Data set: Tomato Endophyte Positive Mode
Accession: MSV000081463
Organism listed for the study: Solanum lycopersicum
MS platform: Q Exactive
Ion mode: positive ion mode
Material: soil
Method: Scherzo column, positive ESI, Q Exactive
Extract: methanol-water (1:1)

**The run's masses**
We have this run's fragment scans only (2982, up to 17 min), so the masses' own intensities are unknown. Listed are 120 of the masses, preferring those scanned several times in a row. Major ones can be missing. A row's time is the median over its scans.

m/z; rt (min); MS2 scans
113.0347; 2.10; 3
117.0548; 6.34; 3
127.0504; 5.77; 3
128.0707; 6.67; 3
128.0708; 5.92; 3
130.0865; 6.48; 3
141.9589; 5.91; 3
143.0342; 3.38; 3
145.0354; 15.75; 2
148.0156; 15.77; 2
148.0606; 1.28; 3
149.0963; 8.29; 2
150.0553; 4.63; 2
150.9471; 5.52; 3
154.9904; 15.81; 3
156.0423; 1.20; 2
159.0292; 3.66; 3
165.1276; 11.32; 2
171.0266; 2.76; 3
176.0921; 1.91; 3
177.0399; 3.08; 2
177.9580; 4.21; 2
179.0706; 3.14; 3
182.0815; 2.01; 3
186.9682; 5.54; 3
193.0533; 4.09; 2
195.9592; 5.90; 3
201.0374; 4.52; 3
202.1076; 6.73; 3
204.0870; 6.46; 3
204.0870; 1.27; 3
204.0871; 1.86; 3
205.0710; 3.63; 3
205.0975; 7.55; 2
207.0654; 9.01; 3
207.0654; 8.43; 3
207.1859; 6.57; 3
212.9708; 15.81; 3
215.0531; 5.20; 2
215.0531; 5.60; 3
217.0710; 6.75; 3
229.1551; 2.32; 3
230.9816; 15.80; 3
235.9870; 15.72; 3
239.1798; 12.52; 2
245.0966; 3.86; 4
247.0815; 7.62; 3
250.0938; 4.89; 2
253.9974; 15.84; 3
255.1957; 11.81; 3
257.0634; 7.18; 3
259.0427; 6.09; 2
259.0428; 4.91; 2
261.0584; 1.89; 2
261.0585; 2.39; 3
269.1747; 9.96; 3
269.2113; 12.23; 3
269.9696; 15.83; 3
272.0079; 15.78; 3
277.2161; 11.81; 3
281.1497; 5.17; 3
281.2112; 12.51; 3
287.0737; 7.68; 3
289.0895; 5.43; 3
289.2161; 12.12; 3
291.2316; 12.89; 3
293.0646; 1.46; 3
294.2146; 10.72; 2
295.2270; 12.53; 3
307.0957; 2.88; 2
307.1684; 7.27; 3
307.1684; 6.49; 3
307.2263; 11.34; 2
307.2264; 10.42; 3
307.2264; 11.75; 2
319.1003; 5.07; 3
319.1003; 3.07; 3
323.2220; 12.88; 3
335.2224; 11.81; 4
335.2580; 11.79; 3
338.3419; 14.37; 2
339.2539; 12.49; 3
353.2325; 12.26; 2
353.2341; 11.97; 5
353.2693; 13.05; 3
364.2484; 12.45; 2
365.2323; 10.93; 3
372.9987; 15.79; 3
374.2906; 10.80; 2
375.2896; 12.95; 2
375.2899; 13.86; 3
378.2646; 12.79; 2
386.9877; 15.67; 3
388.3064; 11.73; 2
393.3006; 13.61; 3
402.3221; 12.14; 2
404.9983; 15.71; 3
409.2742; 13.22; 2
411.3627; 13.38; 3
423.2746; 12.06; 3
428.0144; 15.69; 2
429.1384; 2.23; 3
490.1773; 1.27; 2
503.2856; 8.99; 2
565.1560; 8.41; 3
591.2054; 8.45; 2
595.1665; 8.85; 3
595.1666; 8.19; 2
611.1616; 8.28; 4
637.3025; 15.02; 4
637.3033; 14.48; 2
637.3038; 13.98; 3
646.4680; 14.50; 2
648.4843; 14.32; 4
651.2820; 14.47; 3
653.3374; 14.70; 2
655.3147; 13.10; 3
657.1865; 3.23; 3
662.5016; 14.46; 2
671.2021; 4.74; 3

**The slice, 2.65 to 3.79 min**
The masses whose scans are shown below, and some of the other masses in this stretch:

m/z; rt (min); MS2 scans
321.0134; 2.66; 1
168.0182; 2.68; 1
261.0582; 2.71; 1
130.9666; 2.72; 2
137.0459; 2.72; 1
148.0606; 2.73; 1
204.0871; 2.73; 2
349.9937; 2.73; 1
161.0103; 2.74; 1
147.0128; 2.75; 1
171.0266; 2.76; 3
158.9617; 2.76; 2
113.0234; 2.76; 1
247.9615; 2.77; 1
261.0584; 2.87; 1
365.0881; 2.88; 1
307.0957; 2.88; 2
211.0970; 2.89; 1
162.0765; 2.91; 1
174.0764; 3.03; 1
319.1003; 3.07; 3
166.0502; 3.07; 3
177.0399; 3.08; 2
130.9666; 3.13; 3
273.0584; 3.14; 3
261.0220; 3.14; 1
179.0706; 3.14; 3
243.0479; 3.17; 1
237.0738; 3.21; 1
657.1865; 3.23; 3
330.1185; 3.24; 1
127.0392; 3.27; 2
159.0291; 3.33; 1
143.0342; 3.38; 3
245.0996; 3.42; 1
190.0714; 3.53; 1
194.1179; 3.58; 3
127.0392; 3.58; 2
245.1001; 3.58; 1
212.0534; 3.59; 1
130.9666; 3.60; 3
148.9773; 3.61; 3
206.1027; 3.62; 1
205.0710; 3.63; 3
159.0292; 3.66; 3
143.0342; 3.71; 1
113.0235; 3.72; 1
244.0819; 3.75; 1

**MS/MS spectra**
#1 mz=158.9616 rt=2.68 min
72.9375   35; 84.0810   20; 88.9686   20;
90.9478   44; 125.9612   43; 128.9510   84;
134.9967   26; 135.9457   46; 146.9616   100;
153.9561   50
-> Reads as salt cluster ion. Estimated probability 0.80.

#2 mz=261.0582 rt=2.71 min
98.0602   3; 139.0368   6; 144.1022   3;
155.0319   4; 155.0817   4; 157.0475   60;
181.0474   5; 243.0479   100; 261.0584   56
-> Likely formula C8H14O8 ([M+Na]+, ion C8H14NaO8+). Estimated probability 1.00.
Ranked candidates for C8H14O8 [M+Na]+: 3-Deoxy-manno-oct-2-ulosonic acid, O=C(O)C1(O)CC(O)C(O)C(C(O)CO)O1, p=0.29; O=C(O)C1(O)CC(O)C(C(O)C(O)CO)O1, p=0.04; CC(O)C(O)C(O)C(O)C(O)C(=O)C(=O)O (in silico), p=0.03; other, p=0.64
Annotated peaks: 261.0584 = C8H14NaO8+ precursor; 243.0479 = C8H12NaO7+ loss of H2O; 181.0474 = C7H10NaO4+ loss of CH4O4; 157.0475 = C5H10NaO4+ loss of C3H4O4; 139.0368 = C5H8NaO3+ loss of C3H6O5

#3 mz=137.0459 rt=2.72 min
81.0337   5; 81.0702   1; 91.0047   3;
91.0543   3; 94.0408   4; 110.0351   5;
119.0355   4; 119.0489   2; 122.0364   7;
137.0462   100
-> Likely formula C5H4N4O ([M+H]+, ion C5H5N4O+).

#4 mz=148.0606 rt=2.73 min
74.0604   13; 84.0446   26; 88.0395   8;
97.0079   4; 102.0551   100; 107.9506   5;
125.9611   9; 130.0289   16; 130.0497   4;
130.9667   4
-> Likely formula C5H9NO4 ([M+H]+, ion C5H10NO4+). Estimated probability 0.87. Likely class: Carboxylic acids and derivatives.
Ranked candidates for C5H9NO4 [M+H]+: threo-beta-Methylaspartic acid, CC(C(=O)O)C(N)C(=O)O, p=0.22; glutamic acid, NC(CCC(=O)O)C(=O)O, p=0.10; 4-Hydroxyglutamate semialdehyde, NC(CC(O)C=O)C(=O)O, p=0.08; other, p=0.60
Annotated peaks: 130.0497 = C5H8NO3+ loss of H2O; 102.0551 = C4H8NO2+ loss of CH2O2; 88.0395 = C3H6NO2+ loss of C2H4O2; 84.0446 = C4H6NO+ loss of CH2O2 + H2O; 74.0604 = C3H8NO+ loss of C2H2O3

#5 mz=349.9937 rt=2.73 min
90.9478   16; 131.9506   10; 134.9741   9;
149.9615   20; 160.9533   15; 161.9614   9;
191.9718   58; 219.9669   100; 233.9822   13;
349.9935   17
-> Reads as inorganic or metal-containing ion. Estimated probability 0.80.

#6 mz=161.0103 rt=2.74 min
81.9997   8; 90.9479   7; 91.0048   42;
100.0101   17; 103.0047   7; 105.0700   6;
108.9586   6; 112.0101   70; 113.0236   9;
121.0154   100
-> Fragments with one fitting formula: 113.0236 C5H5O3+.

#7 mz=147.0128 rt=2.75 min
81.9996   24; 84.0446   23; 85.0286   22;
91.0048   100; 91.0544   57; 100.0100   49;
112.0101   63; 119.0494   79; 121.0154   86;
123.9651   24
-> Fragments with one fitting formula: 85.0286 C4H5O2+.

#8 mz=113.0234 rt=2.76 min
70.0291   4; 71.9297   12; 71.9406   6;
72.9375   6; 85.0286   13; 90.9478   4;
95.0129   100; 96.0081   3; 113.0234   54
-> Tentatively 2-Furoic acid, O=C(O)c1ccco1 or a related isomer (C5H4O3, [M+H]+). Estimated probability 0.53. Likely class: Furans.
Ranked candidates for C5H4O3 [M+H]+: 2-Furoic acid, O=C(O)c1ccco1, p=0.42; 3-Furoic acid, O=C(O)c1ccoc1, p=0.03; other, p=0.55
Annotated peaks: 113.0234 = C5H5O3+ precursor; 95.0129 = C5H3O2+ loss of H2O; 85.0286 = C4H5O2+ loss of CO

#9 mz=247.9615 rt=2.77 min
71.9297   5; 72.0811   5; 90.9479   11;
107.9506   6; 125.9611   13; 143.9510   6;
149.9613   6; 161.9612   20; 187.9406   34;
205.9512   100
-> Reads as inorganic or metal-containing ion. Estimated probability 0.80.

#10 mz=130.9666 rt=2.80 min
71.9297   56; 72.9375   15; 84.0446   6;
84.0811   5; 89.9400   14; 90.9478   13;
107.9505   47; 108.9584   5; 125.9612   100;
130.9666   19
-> Reads as inorganic or metal-containing ion. Estimated probability 0.80.

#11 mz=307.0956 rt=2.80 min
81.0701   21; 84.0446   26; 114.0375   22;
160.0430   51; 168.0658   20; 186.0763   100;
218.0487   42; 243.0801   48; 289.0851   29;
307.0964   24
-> Tentative composition C11H19N2O6S+. Estimated probability 0.52.
Annotated peaks: 307.0964 = C11H19N2O6S+ precursor; 289.0851 = C11H17N2O5S+ loss of H2O; 243.0801 = C10H15N2O3S+ loss of CH2O2 + H2O; 218.0487 = C8H12NO4S+ loss of C3H7NO2; 186.0763 = C8H12NO4+ loss of C3H7NO2S; 168.0658 = C8H10NO3+ loss of C3H9NO3S; 160.0430 = C6H10NO2S+ loss of C5H9NO4; 114.0375 = C5H8NS+ loss of C6H11NO6; 84.0446 = C4H6NO+; 81.0701 = C6H9+

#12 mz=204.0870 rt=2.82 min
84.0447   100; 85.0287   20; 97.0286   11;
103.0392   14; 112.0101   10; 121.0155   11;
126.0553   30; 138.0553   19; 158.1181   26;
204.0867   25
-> The ion is C8H14NO5+. Estimated probability 0.99.
Annotated peaks: 204.0867 = C8H14NO5+ precursor; 138.0553 = C7H8NO2+; 126.0553 = C6H8NO2+ loss of C2H6O3; 103.0392 = C4H7O3+ loss of C4H7NO2; 97.0286 = C5H5O2+ loss of C3H9NO3; 85.0287 = C4H5O2+ loss of C4H9NO3; 84.0447 = C4H6NO+ loss of C4H8O4

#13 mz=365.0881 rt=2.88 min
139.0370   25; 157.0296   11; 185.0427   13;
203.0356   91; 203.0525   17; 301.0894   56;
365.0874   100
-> Likely formula C12H22O9S ([M+Na]+, ion C12H22NaO9S+). Estimated probability 0.97. Likely class: Fatty Acyls.
Ranked candidates for C12H22O9S [M+Na]+: C[S+]([O-])CCCC(OC1OC(CO)C(O)C(O)C1O)C(=O)O (in silico), p=0.11; other, p=0.89
Annotated peaks: 365.0874 = C12H22NaO9S+ precursor; 301.0894 = C11H18NaO8+ loss of CH4OS; 203.0525 = C6H12NaO6+ loss of C6H10O3S; 203.0356 = C6H12NaO4S+ loss of C6H10O5; 139.0370 = C5H8NaO3+

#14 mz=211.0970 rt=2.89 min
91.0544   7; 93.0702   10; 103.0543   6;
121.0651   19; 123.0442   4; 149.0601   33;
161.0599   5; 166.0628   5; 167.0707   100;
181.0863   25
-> The ion is C11H15O4+. Estimated probability 1.00.
Annotated peaks: 181.0863 = C10H13O3+ loss of CH2O; 167.0707 = C9H11O3+ loss of C2H4O; 161.0599 = C10H9O2+; 149.0601 = C9H9O2+ loss of C2H6O2; 123.0442 = C7H7O2+ loss of C4H8O2; 121.0651 = C8H9O+ loss of C3H6O3; 103.0543 = C8H7+ loss of C3H8O4; 93.0702 = C7H9+ loss of C4H6O4; 91.0544 = C7H7+ loss of C4H8O4

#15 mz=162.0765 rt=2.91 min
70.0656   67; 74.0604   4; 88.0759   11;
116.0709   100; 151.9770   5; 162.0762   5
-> Likely formula C6H11NO4 ([M+H]+, ion C6H12NO4+). Estimated probability 0.84. Likely class: Carboxylic acids and derivatives.
Annotated peaks: 162.0762 = C6H12NO4+ precursor; 116.0709 = C5H10NO2+ loss of CH2O2; 88.0759 = C4H10NO+ loss of C2H2O3; 70.0656 = C4H8N+ loss of C2H4O4

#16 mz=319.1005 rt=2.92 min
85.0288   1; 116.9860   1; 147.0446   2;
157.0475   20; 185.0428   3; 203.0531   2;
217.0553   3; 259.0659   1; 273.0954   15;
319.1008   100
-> Likely formula C11H20O9 ([M+Na]+, ion C11H20NaO9+). Estimated probability 0.98.
Annotated peaks: 319.1008 = C11H20NaO9+ precursor; 273.0954 = C10H18NaO7+ loss of CH2O2; 217.0553 = C5H13O9+ loss of C6H7Na; 203.0531 = C6H12NaO6+ loss of C5H8O3; 185.0428 = C6H10NaO5+ loss of C5H10O4; 157.0475 = C5H10NaO4+ loss of C6H10O5; 147.0446 = C9H7O2+; 85.0288 = C4H5O2+

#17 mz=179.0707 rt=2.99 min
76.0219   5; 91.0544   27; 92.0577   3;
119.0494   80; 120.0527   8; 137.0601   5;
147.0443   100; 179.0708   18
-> Likely Methyl 4-hydroxycinnamate, COC(=O)C=Cc1ccc(O)cc1 or a close isomer (C10H10O3, [M+H]+). Estimated probability 0.73. Likely class: Cinnamic acids and derivatives.
Ranked candidates for C10H10O3 [M+H]+: Methyl 4-hydroxycinnamate, COC(=O)C=Cc1ccc(O)cc1, p=0.32; methyl (2E)-3-(3-hydroxyphenyl)acrylate, COC(=O)C=Cc1cccc(O)c1, p=0.04; other, p=0.64
Annotated peaks: 179.0708 = C10H11O3+ precursor; 147.0443 = C9H7O2+ loss of CH4O; 137.0601 = C8H9O2+ loss of C2H2O; 119.0494 = C8H7O+ loss of C2H4O2; 91.0544 = C7H7+ loss of C3H4O3

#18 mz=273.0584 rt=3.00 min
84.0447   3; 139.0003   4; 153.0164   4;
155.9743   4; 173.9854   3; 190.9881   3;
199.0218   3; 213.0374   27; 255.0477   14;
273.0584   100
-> Likely formula C9H14O8 ([M+Na]+, ion C9H14NaO8+). This scan alone may not settle the call. Estimated probability 0.91.
Ranked candidates for C9H14O8 [M+Na]+: O=C1OC(C(O)CO)C(OCC(O)CO)=C1O, p=0.10; other, p=0.90
Annotated peaks: 273.0584 = C9H14NaO8+ precursor; 255.0477 = C9H12NaO7+ loss of H2O; 213.0374 = C7H10NaO6+ loss of C2H4O2; 199.0218 = C6H8NaO6+ loss of C3H6O2; 153.0164 = C5H6NaO4+ loss of C4H8O4; 139.0003 = C4H4NaO4+ loss of C5H10O4

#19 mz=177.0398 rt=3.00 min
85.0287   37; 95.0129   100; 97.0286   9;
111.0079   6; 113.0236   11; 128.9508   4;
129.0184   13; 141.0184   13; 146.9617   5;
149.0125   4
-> C6H8O6, [M+H]+: Ascorbic acid or an isomer (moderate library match). C1(=O)OC(C(O)CO)C(O)=C1O The isomer OCC(O)c1oc(O)c(O)c1O fits about as well. Belongs to Dihydrofurans.
Annotated peaks: 141.0184 = C6H5O4+ loss of 2 H2O; 129.0184 = C5H5O4+ loss of CH4O2; 113.0236 = C5H5O3+ loss of CH2O2 + H2O; 111.0079 = C5H3O3+; 97.0286 = C5H5O2+ loss of CH4O4; 95.0129 = C5H3O2+; 85.0287 = C4H5O2+ loss of C2H4O4

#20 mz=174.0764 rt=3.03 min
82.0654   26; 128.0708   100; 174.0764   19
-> Likely formula C7H11NO4 ([M+H]+, ion C7H12NO4+). Estimated probability 0.85. Likely class: Carboxylic acids and derivatives.
Annotated peaks: 174.0764 = C7H12NO4+ precursor; 128.0708 = C6H10NO2+ loss of CH2O2; 82.0654 = C5H8N+ loss of C2H4O4

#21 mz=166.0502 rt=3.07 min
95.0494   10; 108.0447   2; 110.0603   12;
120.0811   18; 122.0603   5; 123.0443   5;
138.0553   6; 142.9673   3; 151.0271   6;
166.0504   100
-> Likely formula C8H7NO3 ([M+H]+, ion C8H8NO3+). Estimated probability 0.86.
Ranked candidates for C8H7NO3 [M+H]+: Coixol, COc1ccc2nc(O)oc2c1, p=0.45; 5-methoxy-3H-1,3-benzoxazol-2-one, COc1ccc2oc(=O)[nH]c2c1, p=0.11; other, p=0.44
Annotated peaks: 166.0504 = C8H8NO3+ precursor; 151.0271 = C7H5NO3+•; 138.0553 = C7H8NO2+ loss of CO; 123.0443 = C7H7O2+ loss of HNCO; 122.0603 = C7H8NO+ loss of CO2; 110.0603 = C6H8NO+ loss of C2O2; 108.0447 = C6H6NO+ loss of C2H2O2; 95.0494 = C6H7O+ loss of C2HNO2

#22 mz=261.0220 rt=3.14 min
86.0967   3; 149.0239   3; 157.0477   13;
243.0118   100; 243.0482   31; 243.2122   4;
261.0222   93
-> Likely formula C7H10O9 ([M+Na]+, ion C7H10NaO9+). Estimated probability 0.90.
Annotated peaks: 261.0222 = C7H10NaO9+ precursor; 243.0118 = C7H8NaO8+ loss of H2O

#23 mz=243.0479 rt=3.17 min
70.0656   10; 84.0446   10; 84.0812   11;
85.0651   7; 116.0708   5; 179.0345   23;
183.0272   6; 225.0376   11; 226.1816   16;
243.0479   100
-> Losses from the precursor: H2O to 225.0376, C2H4O2 to 183.0272. Fragments with one fitting formula: 85.0651 C5H9O+, 84.0446 C4H6NO+. Often a marker: 84.0446 (glutamate or glutamine fragment); isomers are possible.

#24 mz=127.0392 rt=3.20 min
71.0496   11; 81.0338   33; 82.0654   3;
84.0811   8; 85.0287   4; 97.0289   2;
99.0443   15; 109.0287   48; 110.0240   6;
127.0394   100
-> Losses from the precursor: H2O to 109.0287, CO to 99.0443, CH2O2 to 81.0338. Fragments with one fitting formula: 109.0287 C6H5O2+, 99.0443 C5H7O2+, 85.0287 C4H5O2+, 81.0338 C5H5O+, 71.0496 C4H7O+.

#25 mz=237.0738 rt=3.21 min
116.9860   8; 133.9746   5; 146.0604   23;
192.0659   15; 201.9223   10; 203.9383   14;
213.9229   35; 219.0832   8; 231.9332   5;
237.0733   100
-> No confident match or formula.

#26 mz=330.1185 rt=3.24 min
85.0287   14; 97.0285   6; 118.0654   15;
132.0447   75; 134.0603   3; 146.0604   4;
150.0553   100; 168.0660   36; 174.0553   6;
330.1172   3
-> The ion is C14H20NO8+. Estimated probability 1.00.
Annotated peaks: 330.1172 = C14H20NO8+ precursor; 174.0553 = C10H8NO2+; 168.0660 = C8H10NO3+ loss of C6H10O5; 150.0553 = C8H8NO2+ loss of C6H12O6; 146.0604 = C9H8NO+ loss of C5H12O7; 132.0447 = C8H6NO+ loss of C6H14O7; 118.0654 = C8H8N+; 97.0285 = C5H5O2+; 85.0287 = C4H5O2+

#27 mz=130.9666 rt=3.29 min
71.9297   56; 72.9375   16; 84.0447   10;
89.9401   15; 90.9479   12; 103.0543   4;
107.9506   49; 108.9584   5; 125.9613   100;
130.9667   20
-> Reads as inorganic or metal-containing ion. Estimated probability 0.80.

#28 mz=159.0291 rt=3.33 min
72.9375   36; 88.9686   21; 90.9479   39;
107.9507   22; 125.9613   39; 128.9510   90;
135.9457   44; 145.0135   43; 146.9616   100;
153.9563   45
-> Tentative composition C6H7O5+. Some main peaks are unassigned, so the spectrum may be mixed.

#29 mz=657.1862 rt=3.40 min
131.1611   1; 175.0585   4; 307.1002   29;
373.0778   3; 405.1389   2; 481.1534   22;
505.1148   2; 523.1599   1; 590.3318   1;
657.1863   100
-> Likely formula C23H38O20 ([M+Na]+, ion C23H38NaO20+). Estimated probability 0.93.
Annotated peaks: 657.1863 = C23H38NaO20+ precursor; 505.1148 = C18H26NaO15+ loss of C5H12O5; 481.1534 = C17H30NaO14+ loss of C6H8O6; 307.1002 = C10H20NaO9+; 175.0585 = C5H12NaO5+

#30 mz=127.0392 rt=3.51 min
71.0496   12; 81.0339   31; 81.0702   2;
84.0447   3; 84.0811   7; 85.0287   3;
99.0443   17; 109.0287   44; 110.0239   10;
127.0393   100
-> Losses from the precursor: H2O to 109.0287, CO to 99.0443, CH2O2 to 81.0339. Fragments with one fitting formula: 109.0287 C6H5O2+, 99.0443 C5H7O2+, 85.0287 C4H5O2+, 81.0339 C5H5O+, 71.0496 C4H7O+.

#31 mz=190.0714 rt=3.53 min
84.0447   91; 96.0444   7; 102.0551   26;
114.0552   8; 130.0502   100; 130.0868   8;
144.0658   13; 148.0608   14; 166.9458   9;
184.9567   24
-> Tentatively N-acetyl-dl-glutamic acid, CC(=O)NC(CCC(=O)O)C(=O)O (C7H11NO5, [M+H]+). Estimated probability 0.64. Likely class: Carboxylic acids and derivatives.
Ranked candidates for C7H11NO5 [M+H]+: N-acetyl-dl-glutamic acid, CC(=O)NC(CCC(=O)O)C(=O)O, p=0.64; other, p=0.36
Annotated peaks: 148.0608 = C5H10NO4+ loss of C2H2O; 144.0658 = C6H10NO3+ loss of CH2O2; 130.0502 = C5H8NO3+ loss of C2H4O2; 114.0552 = C5H8NO2+ loss of C2H4O3; 102.0551 = C4H8NO2+ loss of C3H4O3; 96.0444 = C5H6NO+ loss of C2H6O4; 84.0447 = C4H6NO+ loss of C3H6O4

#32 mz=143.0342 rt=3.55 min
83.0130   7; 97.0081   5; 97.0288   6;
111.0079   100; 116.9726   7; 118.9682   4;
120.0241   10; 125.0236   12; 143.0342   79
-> Likely formula C6H6O4 ([M+H]+, ion C6H7O4+). Estimated probability 0.86.
Annotated peaks: 143.0342 = C6H7O4+ precursor; 125.0236 = C6H5O3+ loss of H2O; 111.0079 = C5H3O3+ loss of CH4O; 97.0288 = C5H5O2+ loss of CH2O2; 83.0130 = C4H3O2+ loss of C2H4O2

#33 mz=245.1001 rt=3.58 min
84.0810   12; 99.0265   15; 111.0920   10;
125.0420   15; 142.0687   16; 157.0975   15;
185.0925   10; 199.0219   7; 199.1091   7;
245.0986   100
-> Fragments with one fitting formula: 111.0920 C6H11N2+, 84.0810 C5H10N+. Often a marker: 84.0810 (lysine or pipecolate immonium); isomers are possible.

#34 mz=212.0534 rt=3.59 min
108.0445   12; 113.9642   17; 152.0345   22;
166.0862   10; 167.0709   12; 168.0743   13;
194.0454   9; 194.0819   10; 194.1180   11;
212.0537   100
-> Comes out with scan 31, and together they fit one molecule, C7H11NO5, as [M+H]+ there and [M+Na]+ here. So this ion is probably C7H11NNaO5+.

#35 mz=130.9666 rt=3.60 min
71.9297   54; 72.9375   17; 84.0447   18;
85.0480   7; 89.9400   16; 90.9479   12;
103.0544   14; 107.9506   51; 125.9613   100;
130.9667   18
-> Reads as inorganic or metal-containing ion. Estimated probability 0.80.

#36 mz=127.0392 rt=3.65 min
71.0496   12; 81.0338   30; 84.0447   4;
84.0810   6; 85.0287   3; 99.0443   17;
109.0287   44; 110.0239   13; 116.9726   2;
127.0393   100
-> Losses from the precursor: H2O to 109.0287, CO to 99.0443, CH2O2 to 81.0338. Fragments with one fitting formula: 109.0287 C6H5O2+, 99.0443 C5H7O2+, 85.0287 C4H5O2+, 81.0338 C5H5O+, 71.0496 C4H7O+.

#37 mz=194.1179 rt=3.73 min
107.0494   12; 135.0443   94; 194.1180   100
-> Tentatively (4-carboxyphenyl)methyl-trimethylazanium, C[N+](C)(C)Cc1ccc(C(=O)O)cc1 or a related isomer (C11H16NO2, [M]+). Estimated probability 0.52.
Ranked candidates for C11H16NO2 [M]+: (4-carboxyphenyl)methyl-trimethylazanium, C[N+](C)(C)Cc1ccc(C(=O)O)cc1, p=0.34; (3-carboxyphenyl)methyl-trimethylazanium, C[N+](C)(C)Cc1cccc(C(=O)O)c1, p=0.06; other, p=0.60
Annotated peaks: 194.1180 = C11H16NO2+ precursor; 135.0443 = C8H7O2+ loss of C3H9N; 107.0494 = C7H7O+ loss of C4H9NO

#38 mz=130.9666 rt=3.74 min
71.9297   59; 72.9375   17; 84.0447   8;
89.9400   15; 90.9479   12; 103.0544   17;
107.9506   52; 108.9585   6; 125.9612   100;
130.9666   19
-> Reads as inorganic or metal-containing ion. Estimated probability 0.80.

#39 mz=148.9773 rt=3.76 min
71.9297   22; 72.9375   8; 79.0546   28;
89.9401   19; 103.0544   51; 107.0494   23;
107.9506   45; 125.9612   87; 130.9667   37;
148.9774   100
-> Reads as iron adduct ion (FeC2H7NO3+). Estimated probability 0.97.

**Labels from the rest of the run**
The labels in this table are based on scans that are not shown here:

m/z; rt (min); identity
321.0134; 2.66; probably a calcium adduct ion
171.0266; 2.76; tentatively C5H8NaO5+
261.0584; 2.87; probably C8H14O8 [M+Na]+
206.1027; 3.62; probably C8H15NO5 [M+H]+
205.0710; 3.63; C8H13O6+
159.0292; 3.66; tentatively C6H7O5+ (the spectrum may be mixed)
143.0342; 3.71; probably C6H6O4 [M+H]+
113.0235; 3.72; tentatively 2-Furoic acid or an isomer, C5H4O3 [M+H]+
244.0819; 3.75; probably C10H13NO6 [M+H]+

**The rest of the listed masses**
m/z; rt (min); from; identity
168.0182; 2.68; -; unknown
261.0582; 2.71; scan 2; probably C8H14O8 [M+Na]+
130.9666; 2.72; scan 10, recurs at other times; probably an inorganic or metal-containing ion (perhaps background, or a peak's tail)
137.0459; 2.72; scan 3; probably C5H4N4O [M+H]+
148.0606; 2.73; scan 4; probably C5H9NO4 [M+H]+
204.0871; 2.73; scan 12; C8H14NO5+
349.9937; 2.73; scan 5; probably an inorganic or metal-containing ion
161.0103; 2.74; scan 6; unknown
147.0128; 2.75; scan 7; unknown
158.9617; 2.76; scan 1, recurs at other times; probably a salt cluster ion (perhaps background, or a peak's tail)
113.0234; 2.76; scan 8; tentatively 2-Furoic acid or an isomer, C5H4O3 [M+H]+
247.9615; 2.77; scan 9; probably an inorganic or metal-containing ion
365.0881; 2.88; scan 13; probably C12H22O9S [M+Na]+
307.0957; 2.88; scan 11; tentatively C11H19N2O6S+
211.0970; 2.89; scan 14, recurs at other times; C11H15O4+ (perhaps background, or a peak's tail)
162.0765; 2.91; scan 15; probably C6H11NO4 [M+H]+
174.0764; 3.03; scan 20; probably C7H11NO4 [M+H]+
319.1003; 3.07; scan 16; probably C11H20O9 [M+Na]+
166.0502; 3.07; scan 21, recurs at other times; probably C8H7NO3 [M+H]+ (perhaps background, or a peak's tail)
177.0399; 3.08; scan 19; tentatively Ascorbic acid or an isomer, C6H8O6 [M+H]+
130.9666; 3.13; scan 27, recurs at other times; probably an inorganic or metal-containing ion (perhaps background, or a peak's tail)
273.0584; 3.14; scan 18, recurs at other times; probably C9H14O8 [M+Na]+ (perhaps background, or a peak's tail)
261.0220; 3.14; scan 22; probably C7H10O9 [M+Na]+
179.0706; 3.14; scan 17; likely Methyl 4-hydroxycinnamate or an isomer, C10H10O3 [M+H]+
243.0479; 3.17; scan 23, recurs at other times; unknown (perhaps background, or a peak's tail)
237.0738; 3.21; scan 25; unknown
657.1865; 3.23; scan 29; probably C23H38O20 [M+Na]+
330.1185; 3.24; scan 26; C14H20NO8+
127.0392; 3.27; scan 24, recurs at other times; unknown (perhaps background, or a peak's tail)
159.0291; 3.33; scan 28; tentatively C6H7O5+ (the spectrum may be mixed)
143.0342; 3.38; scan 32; probably C6H6O4 [M+H]+
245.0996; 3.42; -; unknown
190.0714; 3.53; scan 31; tentatively N-acetyl-dl-glutamic acid, C7H11NO5 [M+H]+
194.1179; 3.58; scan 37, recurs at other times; tentatively (4-carboxyphenyl)methyl-trimethylazanium or an isomer, C11H16NO2 [M]+, usually a lab contaminant (perhaps background, or a peak's tail)
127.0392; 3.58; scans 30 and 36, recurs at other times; unknown (perhaps background, or a peak's tail)
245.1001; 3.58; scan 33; unknown
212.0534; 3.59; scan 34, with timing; probably [M+Na]+ of the molecule that gives 190.0714 (tentatively N-acetyl-dl-glutamic acid)
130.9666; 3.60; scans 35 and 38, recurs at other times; probably an inorganic or metal-containing ion (perhaps background, or a peak's tail)
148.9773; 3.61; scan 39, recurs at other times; probably an iron adduct ion (perhaps background, or a peak's tail)

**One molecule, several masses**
- At 3.53 min, 2 masses probably come from one molecule, tentatively N-acetyl-dl-glutamic acid (C7H11NO5): 190.0714 [M+H]+ and 212.0534 [M+Na]+.